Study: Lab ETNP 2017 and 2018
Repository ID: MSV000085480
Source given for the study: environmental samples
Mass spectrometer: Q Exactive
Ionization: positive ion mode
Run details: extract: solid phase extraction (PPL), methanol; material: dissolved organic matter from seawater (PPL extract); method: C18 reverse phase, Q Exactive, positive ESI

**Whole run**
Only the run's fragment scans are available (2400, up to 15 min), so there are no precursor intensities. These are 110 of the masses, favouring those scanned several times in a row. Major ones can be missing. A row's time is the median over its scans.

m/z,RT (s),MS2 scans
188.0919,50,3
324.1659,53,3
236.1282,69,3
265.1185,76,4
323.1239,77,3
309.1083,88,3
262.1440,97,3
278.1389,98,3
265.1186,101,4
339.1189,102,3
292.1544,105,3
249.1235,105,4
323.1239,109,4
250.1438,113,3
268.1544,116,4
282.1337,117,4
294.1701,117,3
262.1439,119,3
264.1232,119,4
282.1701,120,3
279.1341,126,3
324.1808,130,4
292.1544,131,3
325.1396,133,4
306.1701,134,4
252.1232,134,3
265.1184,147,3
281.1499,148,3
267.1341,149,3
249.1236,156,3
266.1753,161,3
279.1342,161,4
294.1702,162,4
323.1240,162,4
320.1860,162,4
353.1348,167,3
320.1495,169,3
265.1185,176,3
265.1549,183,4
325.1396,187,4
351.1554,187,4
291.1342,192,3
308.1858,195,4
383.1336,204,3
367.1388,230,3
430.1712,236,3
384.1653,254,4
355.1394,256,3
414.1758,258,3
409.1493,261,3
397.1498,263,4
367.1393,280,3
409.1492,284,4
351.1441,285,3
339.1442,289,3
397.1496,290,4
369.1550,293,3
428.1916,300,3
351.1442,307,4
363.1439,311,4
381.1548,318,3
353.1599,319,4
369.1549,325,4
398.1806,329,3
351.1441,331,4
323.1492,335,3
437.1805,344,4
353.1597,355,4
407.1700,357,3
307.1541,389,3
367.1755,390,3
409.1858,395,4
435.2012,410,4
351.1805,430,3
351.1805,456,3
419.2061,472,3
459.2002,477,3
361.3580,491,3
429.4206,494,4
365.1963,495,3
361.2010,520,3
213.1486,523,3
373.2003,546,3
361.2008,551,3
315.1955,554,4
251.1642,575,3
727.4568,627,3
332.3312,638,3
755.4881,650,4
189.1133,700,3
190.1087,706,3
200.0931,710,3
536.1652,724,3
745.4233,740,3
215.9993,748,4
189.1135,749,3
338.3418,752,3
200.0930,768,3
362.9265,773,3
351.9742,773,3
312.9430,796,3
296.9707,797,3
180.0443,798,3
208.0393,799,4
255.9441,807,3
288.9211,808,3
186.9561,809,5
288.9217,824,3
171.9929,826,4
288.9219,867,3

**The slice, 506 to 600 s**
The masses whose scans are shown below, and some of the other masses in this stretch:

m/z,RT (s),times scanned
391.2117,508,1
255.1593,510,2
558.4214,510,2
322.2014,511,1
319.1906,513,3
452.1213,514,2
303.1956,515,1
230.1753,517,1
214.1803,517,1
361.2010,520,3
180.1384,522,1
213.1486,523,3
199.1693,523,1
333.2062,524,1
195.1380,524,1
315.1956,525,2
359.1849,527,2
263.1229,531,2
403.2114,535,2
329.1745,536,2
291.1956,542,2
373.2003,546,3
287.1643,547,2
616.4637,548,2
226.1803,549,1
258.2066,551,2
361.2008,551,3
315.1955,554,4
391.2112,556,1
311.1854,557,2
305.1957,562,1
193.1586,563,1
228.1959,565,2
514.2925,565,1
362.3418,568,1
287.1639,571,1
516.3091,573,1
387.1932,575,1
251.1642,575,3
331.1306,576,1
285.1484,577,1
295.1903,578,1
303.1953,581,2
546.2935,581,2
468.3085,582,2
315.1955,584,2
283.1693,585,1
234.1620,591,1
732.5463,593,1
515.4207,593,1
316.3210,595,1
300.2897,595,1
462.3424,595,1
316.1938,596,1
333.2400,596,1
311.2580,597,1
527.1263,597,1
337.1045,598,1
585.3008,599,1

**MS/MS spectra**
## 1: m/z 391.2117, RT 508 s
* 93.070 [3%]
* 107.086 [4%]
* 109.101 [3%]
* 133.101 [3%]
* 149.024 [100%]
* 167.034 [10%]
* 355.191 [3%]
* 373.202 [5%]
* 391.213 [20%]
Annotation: Composition C22H31O6+; not identified further. Estimated probability 1.00.
Peaks:
  391.213 C22H31O6+ (precursor)
  373.202 C22H29O5+ (loss of H2O)
  167.034 C8H7O4+
  149.024 C8H5O3+

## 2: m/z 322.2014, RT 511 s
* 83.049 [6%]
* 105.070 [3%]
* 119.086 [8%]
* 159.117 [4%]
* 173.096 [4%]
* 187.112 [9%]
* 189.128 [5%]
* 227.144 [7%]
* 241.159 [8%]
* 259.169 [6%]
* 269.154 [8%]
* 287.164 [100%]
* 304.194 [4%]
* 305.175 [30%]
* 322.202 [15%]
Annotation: Level 3: related to the [M+NH4]+ ion of Psilostachyin B, C=C1C(=O)OC2C1CCC(C)=C1CCC(=O)OC12C, with +C3H6 (+42.0470 Da). That gives C18H24O4 ([M+NH4]+). Treat the relationship as a lead only.
Peaks:
  322.202 C18H28NO4+ (precursor)
  305.175 C18H25O4+ (loss of NH3)
  287.164 C18H23O3+ (loss of H2O + NH3)
  269.154 C18H21O2+ (loss of 2 H2O + NH3)
  259.169 C17H23O2+ (loss of CH5NO2)
  241.159 C17H21O+
  227.144 C16H19O+
  189.128 C13H17O+ (loss of C5H11NO3)
  187.112 C13H15O+ (loss of C5H13NO3)
  159.117 C12H15+ (loss of C6H13NO4)
  119.086 C9H11+
  105.070 C8H9+

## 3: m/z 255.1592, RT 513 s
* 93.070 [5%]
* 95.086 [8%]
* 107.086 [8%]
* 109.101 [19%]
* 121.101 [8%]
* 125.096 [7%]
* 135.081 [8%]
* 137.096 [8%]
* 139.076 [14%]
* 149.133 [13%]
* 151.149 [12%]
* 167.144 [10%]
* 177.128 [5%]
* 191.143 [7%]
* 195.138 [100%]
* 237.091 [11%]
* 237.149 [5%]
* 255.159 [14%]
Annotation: Composition C14H23O4+; not identified further. Estimated probability 0.99.
Peaks:
  255.159 C14H23O4+ (precursor)
  237.149 C14H21O3+ (loss of H2O)
  195.138 C12H19O2+ (loss of C2H4O2)
  191.143 C13H19O+ (loss of CH2O2 + H2O)
  177.128 C12H17O+ (loss of C2H6O3)
  167.144 C11H19O+ (loss of C3H4O3)
  151.149 C11H19+ (loss of C3H4O4)
  149.133 C11H17+ (loss of C3H6O4)
  139.076 C8H11O2+ (loss of C6H12O2)
  137.096 C9H13O+ (loss of C5H10O3)
  135.081 C9H11O+ (loss of C5H12O3)
  125.096 C8H13O+ (loss of C6H10O3)
  121.101 C9H13+ (loss of C5H10O4)
  109.101 C8H13+ (loss of C6H10O4)
  107.086 C8H11+ (loss of C6H12O4)
  95.086 C7H11+ (loss of C7H12O4)
  93.070 C7H9+ (loss of C7H14O4)

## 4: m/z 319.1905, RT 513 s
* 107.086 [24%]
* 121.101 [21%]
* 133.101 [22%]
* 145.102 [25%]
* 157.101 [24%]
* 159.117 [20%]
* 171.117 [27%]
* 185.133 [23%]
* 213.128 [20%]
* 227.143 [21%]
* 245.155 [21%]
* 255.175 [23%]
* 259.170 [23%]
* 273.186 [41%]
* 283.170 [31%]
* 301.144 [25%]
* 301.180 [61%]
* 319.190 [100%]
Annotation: Level 3: related to the [M+H]+ ion of parthenolide, C=C1C(=O)OC2C1CCC(C)=CCCC1(C)OC21, with +C4H6O (+70.0419 Da). That gives C19H26O4 ([M+H]+). The formula is firmer than the structure.
Peaks:
  319.190 C19H27O4+ (precursor)
  301.180 C19H25O3+ (loss of H2O)
  283.170 C19H23O2+ (loss of 2 H2O)
  273.186 C18H25O2+ (loss of CH2O2)
  259.170 C17H23O2+ (loss of C2H4O2)
  255.175 C18H23O+ (loss of CH2O2 + H2O)
  245.155 C16H21O2+ (loss of C3H6O2)
  227.143 C16H19O+ (loss of C3H8O3)
  213.128 C15H17O+ (loss of C4H10O3)
  185.133 C14H17+ (loss of C5H10O4)
  171.117 C13H15+ (loss of C6H12O4)
  159.117 C12H15+ (loss of C7H12O4)
  157.101 C12H13+ (loss of C7H14O4)
  133.101 C10H13+ (loss of C9H14O4)
  121.101 C9H13+ (loss of C10H14O4)
  107.086 C8H11+

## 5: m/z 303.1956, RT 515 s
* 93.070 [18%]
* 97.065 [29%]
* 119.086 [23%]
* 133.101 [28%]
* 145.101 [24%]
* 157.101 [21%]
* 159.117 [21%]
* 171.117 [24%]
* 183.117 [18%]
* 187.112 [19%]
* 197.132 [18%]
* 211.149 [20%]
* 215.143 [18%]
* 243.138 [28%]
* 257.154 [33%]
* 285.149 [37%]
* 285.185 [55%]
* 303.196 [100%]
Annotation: C19H27O3+; most likely C19H26O3 as [M+H]+. No structure assigned. Estimated probability 0.94. Class: Steroids and steroid derivatives.
Peaks:
  303.196 C19H27O3+ (precursor)
  285.185 C19H25O2+ (loss of H2O)
  257.154 C17H21O2+ (loss of C2H6O)
  243.138 C16H19O2+ (loss of C3H8O)
  215.143 C15H19O+ (loss of C4H8O2)
  211.149 C16H19+ (loss of C3H8O3)
  197.132 C15H17+ (loss of C4H10O3)
  187.112 C13H15O+ (loss of C6H12O2)
  183.117 C14H15+ (loss of C5H12O3)
  171.117 C13H15+ (loss of C6H12O3)
  159.117 C12H15+ (loss of C7H12O3)
  157.101 C12H13+ (loss of C7H14O3)
  133.101 C10H13+ (loss of C9H14O3)
  119.086 C9H11+ (loss of C10H16O3)
  97.065 C6H9O+
  93.070 C7H9+

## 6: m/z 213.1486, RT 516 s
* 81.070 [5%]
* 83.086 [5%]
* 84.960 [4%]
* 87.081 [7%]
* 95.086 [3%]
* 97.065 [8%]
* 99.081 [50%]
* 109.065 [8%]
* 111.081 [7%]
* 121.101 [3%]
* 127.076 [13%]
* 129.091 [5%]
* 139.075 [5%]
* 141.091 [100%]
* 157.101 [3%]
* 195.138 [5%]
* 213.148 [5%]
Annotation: Composition C12H21O3+; not identified further. Estimated probability 1.00.
Peaks:
  213.148 C12H21O3+ (precursor)
  195.138 C12H19O2+ (loss of H2O)
  141.091 C8H13O2+ (loss of C4H8O)
  139.075 C8H11O2+ (loss of C4H10O)
  129.091 C7H13O2+ (loss of C5H8O)
  127.076 C7H11O2+ (loss of C5H10O)
  111.081 C7H11O+ (loss of C5H10O2)
  109.065 C7H9O+ (loss of C5H12O2)
  99.081 C6H11O+ (loss of C6H10O2)
  97.065 C6H9O+ (loss of C6H12O2)
  87.081 C5H11O+ (loss of C7H10O2)
  83.086 C6H11+ (loss of C6H10O3)
  81.070 C6H9+ (loss of C6H12O3)

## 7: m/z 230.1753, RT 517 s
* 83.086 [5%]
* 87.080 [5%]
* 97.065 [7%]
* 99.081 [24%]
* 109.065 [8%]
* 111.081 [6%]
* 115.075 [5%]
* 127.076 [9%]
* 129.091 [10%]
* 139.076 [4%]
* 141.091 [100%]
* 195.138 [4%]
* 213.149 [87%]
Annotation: C12H24NO3+; most likely C12H20O3 as [M+NH4]+. No structure assigned. Estimated probability 0.94.
Peaks:
  213.149 C12H21O3+ (loss of NH3)
  195.138 C12H19O2+ (loss of H2O + NH3)
  141.091 C8H13O2+ (loss of C4H11NO)
  129.091 C7H13O2+ (loss of C5H11NO)
  127.076 C7H11O2+ (loss of C5H13NO)
  115.075 C6H11O2+ (loss of C6H13NO)
  111.081 C7H11O+ (loss of C5H13NO2)
  109.065 C7H9O+
  99.081 C6H11O+ (loss of C6H13NO2)
  97.065 C6H9O+ (loss of C6H15NO2)
  87.080 C5H11O+ (loss of C7H13NO2)
  83.086 C6H11+ (loss of C6H13NO3)

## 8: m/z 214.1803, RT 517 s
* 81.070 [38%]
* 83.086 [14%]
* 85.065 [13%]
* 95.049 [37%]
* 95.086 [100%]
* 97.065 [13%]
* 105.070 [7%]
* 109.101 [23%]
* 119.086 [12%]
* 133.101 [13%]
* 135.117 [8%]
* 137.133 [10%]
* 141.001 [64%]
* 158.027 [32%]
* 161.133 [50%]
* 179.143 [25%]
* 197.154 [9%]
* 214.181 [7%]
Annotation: Composition C12H24NO2+; not identified further. Estimated probability 0.91.
Peaks:
  214.181 C12H24NO2+ (precursor)
  197.154 C12H21O2+ (loss of NH3)
  179.143 C12H19O+ (loss of H2O + NH3)
  161.133 C12H17+ (loss of 2 H2O + NH3)
  137.133 C10H17+ (loss of C2H7NO2)
  135.117 C10H15+
  133.101 C10H13+
  119.086 C9H11+
  109.101 C8H13+ (loss of C4H11NO2)
  105.070 C8H9+
  97.065 C6H9O+ (loss of C6H15NO)
  95.086 C7H11+ (loss of C5H13NO2)
  95.049 C6H7O+
  85.065 C5H9O+ (loss of C7H15NO)
  83.086 C6H11+ (loss of C6H13NO2)
  81.070 C6H9+ (loss of C6H15NO2)

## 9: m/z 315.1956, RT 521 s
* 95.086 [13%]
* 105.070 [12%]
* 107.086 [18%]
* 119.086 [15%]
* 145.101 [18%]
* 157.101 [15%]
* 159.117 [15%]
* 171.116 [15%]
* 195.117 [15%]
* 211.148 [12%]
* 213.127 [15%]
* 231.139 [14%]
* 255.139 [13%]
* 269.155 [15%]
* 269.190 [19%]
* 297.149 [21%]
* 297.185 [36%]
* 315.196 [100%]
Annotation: Composition C20H27O3+; not identified further. Estimated probability 1.00.
Peaks:
  315.196 C20H27O3+ (precursor)
  297.185 C20H25O2+ (loss of H2O)
  269.190 C19H25O+ (loss of CH2O2)
  255.139 C17H19O2+ (loss of C3H8O)
  231.139 C15H19O2+ (loss of C5H8O)
  213.127 C15H17O+ (loss of C5H10O2)
  211.148 C16H19+ (loss of C4H8O3)
  195.117 C15H15+ (loss of C5H12O3)
  171.116 C13H15+ (loss of C7H12O3)
  159.117 C12H15+ (loss of C8H12O3)
  157.101 C12H13+ (loss of C8H14O3)
  119.086 C9H11+ (loss of C11H16O3)
  107.086 C8H11+
  105.070 C8H9+
  95.086 C7H11+

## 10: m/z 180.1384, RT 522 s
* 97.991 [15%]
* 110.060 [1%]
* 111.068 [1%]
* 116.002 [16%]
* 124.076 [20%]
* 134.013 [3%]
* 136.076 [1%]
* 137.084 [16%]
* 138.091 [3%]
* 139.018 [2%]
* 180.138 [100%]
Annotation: Composition C11H18NO+; not identified further. Estimated probability 1.00.
Peaks:
  180.138 C11H18NO+ (precursor)
  138.091 C8H12NO+ (loss of C3H6)
  137.084 C8H11NO+•
  136.076 C8H10NO+ (loss of C3H8)
  124.076 C7H10NO+ (loss of C4H8)
  110.060 C6H8NO+ (loss of C5H10)

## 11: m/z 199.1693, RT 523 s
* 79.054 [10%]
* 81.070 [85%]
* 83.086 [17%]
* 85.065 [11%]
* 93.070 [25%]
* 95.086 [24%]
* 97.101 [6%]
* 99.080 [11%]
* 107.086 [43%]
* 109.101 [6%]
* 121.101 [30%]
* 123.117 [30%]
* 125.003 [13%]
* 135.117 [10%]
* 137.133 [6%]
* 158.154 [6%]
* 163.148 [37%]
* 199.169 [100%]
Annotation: Composition C12H23O2+; not identified further. Estimated probability 1.00.
Peaks:
  199.169 C12H23O2+ (precursor)
  163.148 C12H19+ (loss of 2 H2O)
  137.133 C10H17+ (loss of C2H6O2)
  135.117 C10H15+
  123.117 C9H15+ (loss of C3H8O2)
  121.101 C9H13+
  109.101 C8H13+ (loss of C4H10O2)
  107.086 C8H11+
  99.080 C6H11O+ (loss of C6H12O)
  97.101 C7H13+ (loss of C5H10O2)
  95.086 C7H11+ (loss of C5H12O2)
  93.070 C7H9+
  85.065 C5H9O+ (loss of C7H14O)
  83.086 C6H11+ (loss of C6H12O2)
  81.070 C6H9+ (loss of C6H14O2)
  79.054 C6H7+

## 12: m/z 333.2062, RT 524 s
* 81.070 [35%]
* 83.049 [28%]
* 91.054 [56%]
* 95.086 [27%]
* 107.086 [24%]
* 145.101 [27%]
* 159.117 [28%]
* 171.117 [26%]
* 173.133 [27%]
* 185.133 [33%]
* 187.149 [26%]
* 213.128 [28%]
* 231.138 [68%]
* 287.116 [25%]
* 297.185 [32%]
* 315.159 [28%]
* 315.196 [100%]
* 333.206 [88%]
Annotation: Composition C20H29O4+; not identified further. Estimated probability 0.99.
Peaks:
  333.206 C20H29O4+ (precursor)
  315.196 C20H27O3+ (loss of H2O)
  297.185 C20H25O2+ (loss of 2 H2O)
  231.138 C15H19O2+ (loss of C5H10O2)
  213.128 C15H17O+ (loss of C5H12O3)
  187.149 C14H19+ (loss of C6H10O4)
  185.133 C14H17+ (loss of C6H12O4)
  173.133 C13H17+ (loss of C7H12O4)
  171.117 C13H15+ (loss of C7H14O4)
  159.117 C12H15+ (loss of C8H14O4)
  107.086 C8H11+
  95.086 C7H11+
  91.054 C7H7+
  83.049 C5H7O+
  81.070 C6H9+

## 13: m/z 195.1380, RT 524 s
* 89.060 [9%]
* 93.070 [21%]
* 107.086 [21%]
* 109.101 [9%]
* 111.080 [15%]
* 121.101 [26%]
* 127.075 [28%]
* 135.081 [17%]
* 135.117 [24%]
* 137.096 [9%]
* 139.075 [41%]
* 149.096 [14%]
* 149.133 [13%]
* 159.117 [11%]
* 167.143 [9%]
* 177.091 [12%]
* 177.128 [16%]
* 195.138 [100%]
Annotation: Composition C12H19O2+; not identified further. Estimated probability 1.00.
Peaks:
  195.138 C12H19O2+ (precursor)
  177.128 C12H17O+ (loss of H2O)
  167.143 C11H19O+ (loss of CO)
  159.117 C12H15+ (loss of 2 H2O)
  149.133 C11H17+ (loss of CH2O2)
  149.096 C10H13O+ (loss of C2H6O)
  139.075 C8H11O2+ (loss of C4H8)
  137.096 C9H13O+ (loss of C3H6O)
  135.117 C10H15+ (loss of C2H4O2)
  135.081 C9H11O+ (loss of C3H8O)
  127.075 C7H11O2+ (loss of C5H8)
  121.101 C9H13+ (loss of C3H6O2)
  111.080 C7H11O+ (loss of C5H8O)
  109.101 C8H13+ (loss of C4H6O2)
  107.086 C8H11+ (loss of C4H8O2)
  93.070 C7H9+ (loss of C5H10O2)

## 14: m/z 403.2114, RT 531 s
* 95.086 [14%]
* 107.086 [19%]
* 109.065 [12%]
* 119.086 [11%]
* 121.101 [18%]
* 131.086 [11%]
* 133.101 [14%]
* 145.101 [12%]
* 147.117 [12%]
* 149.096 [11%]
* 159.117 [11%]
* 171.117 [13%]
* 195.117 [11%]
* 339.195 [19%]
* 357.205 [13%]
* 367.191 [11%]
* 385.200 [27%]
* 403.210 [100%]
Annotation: Composition C23H31O6+; not identified further. Estimated probability 1.00.
Peaks:
  403.210 C23H31O6+ (precursor)
  385.200 C23H29O5+ (loss of H2O)
  367.191 C23H27O4+ (loss of 2 H2O)
  357.205 C22H29O4+ (loss of CH2O2)
  339.195 C22H27O3+ (loss of CH2O2 + H2O)
  195.117 C15H15+
  171.117 C13H15+
  159.117 C12H15+
  149.096 C10H13O+
  147.117 C11H15+
  133.101 C10H13+
  131.086 C10H11+
  121.101 C9H13+
  119.086 C9H11+
  109.065 C7H9O+
  107.086 C8H11+
  95.086 C7H11+

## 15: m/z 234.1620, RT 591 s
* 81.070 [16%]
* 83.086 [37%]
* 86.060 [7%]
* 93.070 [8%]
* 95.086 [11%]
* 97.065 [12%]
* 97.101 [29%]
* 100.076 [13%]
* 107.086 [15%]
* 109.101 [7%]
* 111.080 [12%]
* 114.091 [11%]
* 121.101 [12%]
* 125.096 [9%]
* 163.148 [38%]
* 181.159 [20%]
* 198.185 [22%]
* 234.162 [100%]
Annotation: Ion formula probably C12H25ClNO+. Estimated probability 0.79.
Peaks:
  234.162 C12H25ClNO+ (precursor)
  198.185 C12H24NO+ (loss of HCl)
  125.096 C8H13O+
  121.101 C9H13+
  114.091 C6H12NO+ (loss of C6H13Cl)
  111.080 C7H11O+
  109.101 C8H13+
  107.086 C8H11+
  100.076 C5H10NO+ (loss of C7H15Cl)
  97.101 C7H13+ (loss of C5H12ClNO)
  97.065 C6H9O+
  95.086 C7H11+
  93.070 C7H9+
  86.060 C4H8NO+ (loss of C8H17Cl)
  83.086 C6H11+ (loss of C6H14ClNO)
  81.070 C6H9+

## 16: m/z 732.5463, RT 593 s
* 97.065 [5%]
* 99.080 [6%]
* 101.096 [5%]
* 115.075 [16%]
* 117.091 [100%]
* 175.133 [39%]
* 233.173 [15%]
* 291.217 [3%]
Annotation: [M+NH4]+ of C36H74O13, probably PPG (12), CC(O)COC(C)COC(C)COC(C)COC(C)COC(C)COC(C)COC(C)COC(C)COC(C)COC(C)COC(C)CO. Estimated probability 0.89. Class: Organooxygen compounds.
Peaks:
  175.133 C9H19O3+
  117.091 C6H13O2+
  115.075 C6H11O2+
  101.096 C6H13O+
  99.080 C6H11O+
  97.065 C6H9O+
Structure candidates for C36H74O13 [M+NH4]+, most likely first:
  PPG (12), CC(O)COC(C)COC(C)COC(C)COC(C)COC(C)COC(C)COC(C)COC(C)COC(C)COC(C)COC(C)CO, p=89%
  none of these, p=11%

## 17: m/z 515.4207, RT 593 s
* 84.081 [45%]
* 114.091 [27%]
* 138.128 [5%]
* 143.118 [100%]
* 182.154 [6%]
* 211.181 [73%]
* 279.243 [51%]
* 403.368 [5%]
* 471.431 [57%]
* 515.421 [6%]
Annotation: C32H55N2O3+; most likely C32H54N2O3 as [M+H]+. No structure assigned. Estimated probability 0.87. Class: Prenol lipids.
Peaks:
  515.421 C32H55N2O3+ (precursor)
  471.431 C31H55N2O+ (loss of CO2)
  403.368 C26H47N2O+ (loss of C6H8O2)
  279.243 C17H31N2O+
  211.181 C12H23N2O+
  182.154 C11H20NO+
  143.118 C7H15N2O+
  138.128 C9H16N+
  114.091 C6H12NO+
  84.081 C5H10N+

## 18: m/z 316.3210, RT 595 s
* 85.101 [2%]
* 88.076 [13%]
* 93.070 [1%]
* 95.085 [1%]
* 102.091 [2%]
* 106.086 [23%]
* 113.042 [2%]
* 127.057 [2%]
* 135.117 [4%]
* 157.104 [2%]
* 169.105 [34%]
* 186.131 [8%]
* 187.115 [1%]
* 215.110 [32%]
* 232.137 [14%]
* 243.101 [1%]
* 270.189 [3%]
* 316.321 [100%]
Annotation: Ion formula probably C19H42NO2+. A better scan would help confirm this.

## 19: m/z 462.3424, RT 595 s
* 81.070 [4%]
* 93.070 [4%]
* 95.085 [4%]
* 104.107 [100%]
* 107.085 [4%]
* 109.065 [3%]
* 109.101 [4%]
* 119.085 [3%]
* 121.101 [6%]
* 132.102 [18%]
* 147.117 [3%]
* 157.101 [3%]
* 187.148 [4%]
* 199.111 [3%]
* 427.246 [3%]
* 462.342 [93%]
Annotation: Tentatively LDGCC 14:0, CCCCCCCCCCCCCC(=O)OCC(O)COC(OCC[N+](C)(C)C)C(=O)[O-] or a related isomer (C24H47NO7, [M+H]+). Estimated probability 0.64.
Peaks:
  462.342 C24H48NO7+ (precursor)
  132.102 C6H14NO2+
  121.101 C9H13+
  109.101 C8H13+
  107.085 C8H11+
  104.107 C5H14NO+
  95.085 C7H11+
  93.070 C7H9+
  81.070 C6H9+
Structure candidates for C24H47NO7 [M+H]+, most likely first:
  LDGCC 14:0, CCCCCCCCCCCCCC(=O)OCC(O)COC(OCC[N+](C)(C)C)C(=O)[O-], p=43%
  none of these, p=57%

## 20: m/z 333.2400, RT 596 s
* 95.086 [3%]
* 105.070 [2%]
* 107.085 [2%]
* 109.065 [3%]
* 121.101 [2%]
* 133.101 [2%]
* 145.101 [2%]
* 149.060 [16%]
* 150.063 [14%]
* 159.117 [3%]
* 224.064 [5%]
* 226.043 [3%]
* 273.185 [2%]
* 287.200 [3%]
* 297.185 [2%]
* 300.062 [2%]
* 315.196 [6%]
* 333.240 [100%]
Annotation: Composition C19H34NaO3+; not identified further. This ion alone may not settle the call.

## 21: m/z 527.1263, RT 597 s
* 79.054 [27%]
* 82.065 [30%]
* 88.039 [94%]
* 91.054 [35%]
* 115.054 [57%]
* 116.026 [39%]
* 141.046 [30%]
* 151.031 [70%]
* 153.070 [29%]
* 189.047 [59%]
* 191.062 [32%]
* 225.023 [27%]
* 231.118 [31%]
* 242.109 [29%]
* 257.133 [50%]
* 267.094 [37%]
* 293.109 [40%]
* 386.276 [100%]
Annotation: Fragments with one fitting formula: 115.054 C9H7+, 91.054 C7H7+, 88.039 C3H6NO2+, 82.065 C5H8N+, 79.054 C6H7+. Commonly read as 91.054 (benzyl or tropylium), though other structures fit. Formula: undetermined. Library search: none.

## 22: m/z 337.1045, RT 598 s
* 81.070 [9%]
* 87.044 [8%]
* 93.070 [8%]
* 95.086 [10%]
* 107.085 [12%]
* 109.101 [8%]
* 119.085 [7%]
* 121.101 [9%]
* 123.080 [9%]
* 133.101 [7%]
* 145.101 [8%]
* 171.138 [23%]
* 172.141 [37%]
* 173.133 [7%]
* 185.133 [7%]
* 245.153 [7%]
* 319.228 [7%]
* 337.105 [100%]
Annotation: Ion formula probably C18H18NaO5+. A better scan would help confirm this. Estimated probability 0.72.
Peaks:
  337.105 C18H18NaO5+ (precursor)
  185.133 C14H17+ (loss of C4HNaO5)
  133.101 C10H13+
  123.080 C8H11O+
  121.101 C9H13+
  119.085 C9H11+
  109.101 C8H13+
  107.085 C8H11+
  95.086 C7H11+
  93.070 C7H9+
  87.044 C4H7O2+
  81.070 C6H9+

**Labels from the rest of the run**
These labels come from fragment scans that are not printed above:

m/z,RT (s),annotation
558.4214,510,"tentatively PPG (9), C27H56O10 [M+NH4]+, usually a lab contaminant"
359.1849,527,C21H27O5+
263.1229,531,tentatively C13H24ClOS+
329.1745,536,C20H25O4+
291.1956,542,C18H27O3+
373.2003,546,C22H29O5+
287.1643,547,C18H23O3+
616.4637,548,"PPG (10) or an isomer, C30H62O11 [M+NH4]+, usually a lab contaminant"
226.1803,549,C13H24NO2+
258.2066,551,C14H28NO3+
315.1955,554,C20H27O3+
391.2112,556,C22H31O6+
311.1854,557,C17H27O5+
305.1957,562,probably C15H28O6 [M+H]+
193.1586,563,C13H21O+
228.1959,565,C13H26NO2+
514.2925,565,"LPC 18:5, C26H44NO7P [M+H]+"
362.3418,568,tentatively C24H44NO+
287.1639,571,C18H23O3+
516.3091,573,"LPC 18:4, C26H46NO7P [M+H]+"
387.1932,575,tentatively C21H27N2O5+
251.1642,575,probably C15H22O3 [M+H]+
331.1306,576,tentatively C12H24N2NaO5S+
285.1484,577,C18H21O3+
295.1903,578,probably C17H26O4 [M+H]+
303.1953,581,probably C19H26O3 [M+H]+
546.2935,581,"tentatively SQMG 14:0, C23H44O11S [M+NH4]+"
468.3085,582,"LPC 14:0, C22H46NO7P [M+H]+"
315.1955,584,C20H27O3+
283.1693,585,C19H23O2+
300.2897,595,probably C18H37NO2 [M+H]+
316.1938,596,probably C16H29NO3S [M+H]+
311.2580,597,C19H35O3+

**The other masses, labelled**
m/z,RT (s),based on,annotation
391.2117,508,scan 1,C22H31O6+
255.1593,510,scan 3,C14H23O4+
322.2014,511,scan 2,probably C18H24O4 [M+NH4]+
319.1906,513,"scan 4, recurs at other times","probably C19H26O4 [M+H]+ (perhaps background, or a peak's tail)"
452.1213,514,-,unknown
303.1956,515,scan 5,probably C19H26O3 [M+H]+
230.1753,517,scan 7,probably C12H20O3 [M+NH4]+
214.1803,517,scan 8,C12H24NO2+
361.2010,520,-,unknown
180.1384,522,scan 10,C11H18NO+
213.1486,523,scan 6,C12H21O3+
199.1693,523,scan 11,C12H23O2+
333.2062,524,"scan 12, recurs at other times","C20H29O4+ (perhaps background, or a peak's tail)"
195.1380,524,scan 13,C12H19O2+
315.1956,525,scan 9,C20H27O3+
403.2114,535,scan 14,C23H31O6+
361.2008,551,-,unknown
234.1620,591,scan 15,tentatively C12H25ClNO+
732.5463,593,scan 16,"likely PPG (12), C36H74O13 [M+NH4]+, usually a lab contaminant"
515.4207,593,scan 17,probably C32H54N2O3 [M+H]+
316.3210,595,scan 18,tentatively C19H42NO2+
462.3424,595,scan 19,"tentatively LDGCC 14:0 or an isomer, C24H47NO7 [M+H]+"
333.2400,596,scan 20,probably C19H34NaO3+
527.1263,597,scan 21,unknown
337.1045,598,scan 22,tentatively C18H18NaO5+
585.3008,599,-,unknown